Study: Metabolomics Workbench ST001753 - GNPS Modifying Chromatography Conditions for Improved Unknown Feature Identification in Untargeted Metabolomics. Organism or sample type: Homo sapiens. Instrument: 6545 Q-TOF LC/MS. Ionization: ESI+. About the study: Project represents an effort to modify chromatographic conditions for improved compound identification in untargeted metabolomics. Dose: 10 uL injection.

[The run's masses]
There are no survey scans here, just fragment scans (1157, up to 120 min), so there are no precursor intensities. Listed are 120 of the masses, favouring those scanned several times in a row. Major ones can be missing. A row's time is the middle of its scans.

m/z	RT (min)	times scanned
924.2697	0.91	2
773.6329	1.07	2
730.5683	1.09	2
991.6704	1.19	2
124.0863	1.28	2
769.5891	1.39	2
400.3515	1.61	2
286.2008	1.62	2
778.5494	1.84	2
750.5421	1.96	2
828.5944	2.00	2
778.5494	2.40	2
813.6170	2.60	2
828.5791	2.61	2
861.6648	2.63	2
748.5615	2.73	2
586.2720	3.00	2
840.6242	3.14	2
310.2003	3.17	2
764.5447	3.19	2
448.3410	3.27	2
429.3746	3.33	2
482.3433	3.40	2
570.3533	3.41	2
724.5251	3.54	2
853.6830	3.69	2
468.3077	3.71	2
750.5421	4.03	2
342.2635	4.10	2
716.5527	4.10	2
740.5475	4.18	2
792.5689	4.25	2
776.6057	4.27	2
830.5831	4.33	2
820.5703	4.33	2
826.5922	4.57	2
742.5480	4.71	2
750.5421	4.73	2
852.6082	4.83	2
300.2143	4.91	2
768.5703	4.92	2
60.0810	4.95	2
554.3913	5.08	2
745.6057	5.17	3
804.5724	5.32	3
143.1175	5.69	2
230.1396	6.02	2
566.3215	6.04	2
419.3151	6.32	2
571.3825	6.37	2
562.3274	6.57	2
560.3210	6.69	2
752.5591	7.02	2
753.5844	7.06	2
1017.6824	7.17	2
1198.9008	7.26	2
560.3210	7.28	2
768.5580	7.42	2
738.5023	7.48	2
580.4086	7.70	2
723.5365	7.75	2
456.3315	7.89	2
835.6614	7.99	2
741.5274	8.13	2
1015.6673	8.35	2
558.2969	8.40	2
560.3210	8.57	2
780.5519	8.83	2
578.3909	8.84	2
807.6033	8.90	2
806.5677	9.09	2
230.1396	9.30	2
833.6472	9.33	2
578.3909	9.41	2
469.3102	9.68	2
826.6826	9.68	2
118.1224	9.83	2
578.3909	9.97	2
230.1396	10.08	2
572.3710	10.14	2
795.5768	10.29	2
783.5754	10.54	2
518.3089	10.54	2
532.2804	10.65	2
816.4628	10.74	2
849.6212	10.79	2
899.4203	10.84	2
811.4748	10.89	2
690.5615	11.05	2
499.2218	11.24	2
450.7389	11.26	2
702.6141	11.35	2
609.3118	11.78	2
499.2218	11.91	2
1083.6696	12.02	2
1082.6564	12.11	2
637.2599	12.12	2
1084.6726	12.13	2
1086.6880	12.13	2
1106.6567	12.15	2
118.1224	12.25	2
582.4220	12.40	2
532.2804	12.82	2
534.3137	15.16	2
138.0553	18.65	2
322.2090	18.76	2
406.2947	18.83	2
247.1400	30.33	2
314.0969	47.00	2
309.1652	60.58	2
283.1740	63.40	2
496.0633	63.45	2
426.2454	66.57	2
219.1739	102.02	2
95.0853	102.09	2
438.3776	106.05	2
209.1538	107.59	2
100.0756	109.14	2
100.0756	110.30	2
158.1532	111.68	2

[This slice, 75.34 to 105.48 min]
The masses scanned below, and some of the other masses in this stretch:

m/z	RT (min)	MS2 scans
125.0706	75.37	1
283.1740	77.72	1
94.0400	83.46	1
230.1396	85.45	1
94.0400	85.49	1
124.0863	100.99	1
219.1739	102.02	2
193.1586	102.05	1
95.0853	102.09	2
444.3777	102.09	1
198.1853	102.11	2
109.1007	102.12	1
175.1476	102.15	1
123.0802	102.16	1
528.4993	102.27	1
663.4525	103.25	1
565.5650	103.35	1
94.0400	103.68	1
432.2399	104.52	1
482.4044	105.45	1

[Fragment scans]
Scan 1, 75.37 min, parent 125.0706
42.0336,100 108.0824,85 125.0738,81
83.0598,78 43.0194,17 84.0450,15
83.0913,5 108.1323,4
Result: Precursor loses C2H2O to 83.0598. Fragments with one fitting formula: 83.0598 C4H7N2+, 42.0336 C2H4N+.

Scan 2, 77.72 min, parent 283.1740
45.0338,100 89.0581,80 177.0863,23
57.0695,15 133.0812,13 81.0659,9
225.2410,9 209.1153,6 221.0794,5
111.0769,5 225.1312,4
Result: Fragments with one fitting formula: 57.0695 C4H9+, 45.0338 C2H5O+.

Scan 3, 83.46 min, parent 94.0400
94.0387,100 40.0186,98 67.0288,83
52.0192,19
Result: Ion C4H4N3+, likely [M+H]+ of C4H3N3; structure open.
Assigned peaks:
m/z 40.0186 C2H2N+ (C2H2N2 lost)
m/z 67.0288 C3H3N2+ (HCN lost)
m/z 94.0387 C4H4N3+ precursor

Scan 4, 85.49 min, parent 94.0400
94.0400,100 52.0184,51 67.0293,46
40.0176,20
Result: Ion C4H4N3+, likely [M+H]+ of C4H3N3; structure open.
Assigned peaks:
m/z 40.0176 C2H2N+ (C2H2N2 lost)
m/z 52.0184 C3H2N+ (CH2N2 lost)
m/z 67.0293 C3H3N2+ (HCN lost)
m/z 94.0400 C4H4N3+ precursor

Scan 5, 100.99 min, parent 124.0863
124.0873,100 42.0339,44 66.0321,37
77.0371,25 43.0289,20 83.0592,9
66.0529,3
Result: Ion C6H10N3+, likely [M+H]+ of C6H9N3; structure open.
Ranked candidates for C6H9N3 [M+H]+:
2-amino-4,6-dimethylpyrimidine, Cc1cc(C)nc(N)n1 0.44
other 0.56
Assigned peaks:
m/z 42.0339 C2H4N+ (C4H6N2 lost)
m/z 83.0592 C4H7N2+ (C2H3N lost)
m/z 124.0873 C6H10N3+ precursor

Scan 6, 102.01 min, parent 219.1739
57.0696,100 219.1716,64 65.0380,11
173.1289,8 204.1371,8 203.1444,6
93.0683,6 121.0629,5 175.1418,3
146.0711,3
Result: Formula candidates: C15H23O+, score 0.61. Assuming C15H23O+: assigned ions: 65.0380 C5H5+, 57.0696 C4H9+.

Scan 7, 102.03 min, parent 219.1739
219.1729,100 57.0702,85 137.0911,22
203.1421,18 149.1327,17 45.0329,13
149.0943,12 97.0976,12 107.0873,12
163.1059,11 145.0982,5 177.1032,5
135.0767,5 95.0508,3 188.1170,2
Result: Ion C15H23O+, likely [M+H]+ of C15H22O; structure open.
Assigned peaks:
m/z 45.0329 C2H5O+
m/z 57.0702 C4H9+
m/z 149.1327 C11H17+ (C4H6O lost)
m/z 203.1421 C14H19O+ (CH4 lost)
m/z 219.1729 C15H23O+ precursor

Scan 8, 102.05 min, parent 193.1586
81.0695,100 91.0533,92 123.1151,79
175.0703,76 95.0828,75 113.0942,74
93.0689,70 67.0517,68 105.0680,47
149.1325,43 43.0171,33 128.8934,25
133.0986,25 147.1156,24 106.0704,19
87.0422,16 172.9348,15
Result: Ion C13H21O+, likely [M+H]+ of C13H20O; structure open. Some main peaks are unassigned, so the spectrum may be mixed.

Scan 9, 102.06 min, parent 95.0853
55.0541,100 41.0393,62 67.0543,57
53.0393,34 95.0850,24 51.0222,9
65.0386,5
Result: Composition C7H11+; not identified further.
Assigned peaks:
m/z 41.0393 C3H5+ (C4H6 lost)
m/z 51.0222 C4H3+ (C3H8 lost)
m/z 53.0393 C4H5+ (C3H6 lost)
m/z 55.0541 C4H7+ (C3H4 lost)
m/z 65.0386 C5H5+ (C2H6 lost)
m/z 67.0543 C5H7+ (C2H4 lost)
m/z 95.0850 C7H11+ precursor

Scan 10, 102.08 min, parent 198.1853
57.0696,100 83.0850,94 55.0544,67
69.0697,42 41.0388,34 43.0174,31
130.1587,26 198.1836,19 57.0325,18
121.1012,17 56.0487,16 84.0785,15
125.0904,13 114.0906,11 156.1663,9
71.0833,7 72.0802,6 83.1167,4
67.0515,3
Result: Ion C12H24NO+, likely [M+H]+ of C12H23NO; structure open.
Ranked candidates for C12H23NO [M+H]+:
Azacyclotridecan-2-one, O=C1CCCCCCCCCCCN1 0.48
N-dec-9-enylacetamide, C=CCCCCCCCCNC(C)=O 0.04
other 0.48
Assigned peaks:
m/z 41.0388 C3H5+
m/z 43.0174 C2H3O+
m/z 55.0544 C4H7+
m/z 56.0487 C3H6N+
m/z 57.0325 C3H5O+
m/z 57.0696 C4H9+
m/z 69.0697 C5H9+
m/z 72.0802 C4H10N+
m/z 83.0850 C6H11+
m/z 114.0906 C6H12NO+ (C6H12 lost)
m/z 121.1012 C9H13+
m/z 130.1587 C8H20N+ (C4H4O lost)
m/z 198.1836 C12H24NO+ precursor

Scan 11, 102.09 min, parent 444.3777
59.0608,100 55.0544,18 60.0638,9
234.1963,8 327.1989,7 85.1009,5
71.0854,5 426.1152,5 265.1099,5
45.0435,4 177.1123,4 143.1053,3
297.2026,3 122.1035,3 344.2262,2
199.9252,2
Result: Fragments with one fitting formula: 85.1009 C6H13+, 71.0854 C5H11+, 59.0608 C2H7N2+, 55.0544 C4H7+. Formula candidates: C24H50N3O4+, score 0.14.

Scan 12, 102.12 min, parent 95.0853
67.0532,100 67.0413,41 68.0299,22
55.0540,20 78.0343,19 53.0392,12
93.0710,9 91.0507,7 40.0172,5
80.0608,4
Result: Composition C7H11+; not identified further. This scan alone may not settle the call.
Assigned peaks:
m/z 53.0392 C4H5+ (C3H6 lost)
m/z 55.0540 C4H7+ (C3H4 lost)
m/z 67.0532 C5H7+ (C2H4 lost)

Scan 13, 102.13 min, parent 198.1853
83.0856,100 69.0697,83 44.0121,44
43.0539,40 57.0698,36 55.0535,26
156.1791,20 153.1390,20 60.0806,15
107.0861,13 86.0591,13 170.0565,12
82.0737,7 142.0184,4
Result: Ion C12H24NO+, likely [M+H]+ of C12H23NO; structure open.
Ranked candidates for C12H23NO [M+H]+:
Azacyclotridecan-2-one, O=C1CCCCCCCCCCCN1 0.15
other 0.85
Assigned peaks:
m/z 43.0539 C3H7+
m/z 44.0121 CH2NO+
m/z 55.0535 C4H7+
m/z 57.0698 C4H9+
m/z 60.0806 C3H10N+
m/z 69.0697 C5H9+
m/z 83.0856 C6H11+
m/z 86.0591 C4H8NO+
m/z 107.0861 C8H11+

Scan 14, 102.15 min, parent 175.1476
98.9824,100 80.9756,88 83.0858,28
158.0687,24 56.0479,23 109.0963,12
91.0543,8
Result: Ion formula probably C13H19+. Some main peaks are unassigned, so the spectrum may be mixed.

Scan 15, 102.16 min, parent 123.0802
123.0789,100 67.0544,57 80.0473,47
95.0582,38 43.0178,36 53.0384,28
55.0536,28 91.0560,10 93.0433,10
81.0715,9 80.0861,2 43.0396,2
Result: Composition C8H11O+; not identified further.
Assigned peaks:
m/z 43.0178 C2H3O+ (C6H8 lost)
m/z 53.0384 C4H5+ (C4H6O lost)
m/z 55.0536 C4H7+ (C4H4O lost)
m/z 67.0544 C5H7+ (C3H4O lost)
m/z 123.0789 C8H11O+ precursor

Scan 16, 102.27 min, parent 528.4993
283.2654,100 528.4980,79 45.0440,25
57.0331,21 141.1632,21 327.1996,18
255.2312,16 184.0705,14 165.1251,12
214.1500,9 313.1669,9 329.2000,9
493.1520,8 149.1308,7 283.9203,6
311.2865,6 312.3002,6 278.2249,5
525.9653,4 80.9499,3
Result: Fragments with one fitting formula: 141.1632 C10H21+, 57.0331 C3H5O+.

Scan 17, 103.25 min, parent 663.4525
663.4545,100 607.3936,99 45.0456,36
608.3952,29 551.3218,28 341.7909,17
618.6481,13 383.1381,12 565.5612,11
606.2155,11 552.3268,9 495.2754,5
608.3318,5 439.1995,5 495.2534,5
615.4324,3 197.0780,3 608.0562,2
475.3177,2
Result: Composition C42H64O4P+; not identified further.

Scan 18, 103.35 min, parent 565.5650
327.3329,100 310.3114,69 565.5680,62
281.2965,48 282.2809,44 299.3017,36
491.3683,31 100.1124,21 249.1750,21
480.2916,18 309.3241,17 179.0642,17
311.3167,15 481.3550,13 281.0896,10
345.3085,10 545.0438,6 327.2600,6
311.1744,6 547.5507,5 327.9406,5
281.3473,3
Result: Ion formula probably C36H73N2O2+. This spectrum alone may not be enough to confirm it.

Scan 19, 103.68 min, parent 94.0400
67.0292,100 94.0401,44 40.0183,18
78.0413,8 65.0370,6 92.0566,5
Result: Composition C4H4N3+; not identified further.
Assigned peaks:
m/z 40.0183 C2H2N+ (C2H2N2 lost)
m/z 67.0292 C3H3N2+ (HCN lost)
m/z 94.0401 C4H4N3+ precursor

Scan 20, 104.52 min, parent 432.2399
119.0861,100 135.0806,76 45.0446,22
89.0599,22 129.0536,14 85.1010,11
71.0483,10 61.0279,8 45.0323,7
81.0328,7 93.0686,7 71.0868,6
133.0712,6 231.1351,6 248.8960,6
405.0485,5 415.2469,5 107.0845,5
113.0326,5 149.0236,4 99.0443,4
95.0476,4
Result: Fragments with one fitting formula: 135.0806 C9H11O+, 89.0599 C4H9O2+, 85.1010 C6H13+, 61.0279 C2H5O2+.

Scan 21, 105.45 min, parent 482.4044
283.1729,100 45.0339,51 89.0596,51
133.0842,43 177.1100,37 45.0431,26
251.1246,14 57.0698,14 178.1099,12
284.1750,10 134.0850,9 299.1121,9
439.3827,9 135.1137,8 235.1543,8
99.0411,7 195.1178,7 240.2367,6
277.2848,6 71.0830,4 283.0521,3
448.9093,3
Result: Ion formula probably C25H56NO7+. This spectrum alone may not be enough to confirm it.

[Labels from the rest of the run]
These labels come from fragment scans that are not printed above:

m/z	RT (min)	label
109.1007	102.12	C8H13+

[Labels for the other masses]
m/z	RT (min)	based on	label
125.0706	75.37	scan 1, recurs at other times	no label (perhaps background, or a peak's tail)
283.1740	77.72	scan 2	no label
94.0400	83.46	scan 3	probably C4H3N3 [M+H]+
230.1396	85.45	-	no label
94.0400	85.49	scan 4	probably C4H3N3 [M+H]+
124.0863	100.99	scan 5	probably C6H9N3 [M+H]+
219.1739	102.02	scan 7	probably C15H22O [M+H]+
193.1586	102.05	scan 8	probably C13H20O [M+H]+ (the spectrum may be mixed)
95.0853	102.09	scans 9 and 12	C7H11+
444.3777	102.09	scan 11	no label
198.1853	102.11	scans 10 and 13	probably C12H23NO [M+H]+
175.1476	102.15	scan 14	tentatively C13H19+ (the spectrum may be mixed)
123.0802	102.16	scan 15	C8H11O+
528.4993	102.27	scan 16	no label
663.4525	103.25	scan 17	probably C42H64O4P+
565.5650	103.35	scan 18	tentatively C36H73N2O2+
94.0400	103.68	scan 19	C4H4N3+
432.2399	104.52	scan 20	no label
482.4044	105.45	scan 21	tentatively C25H56NO7+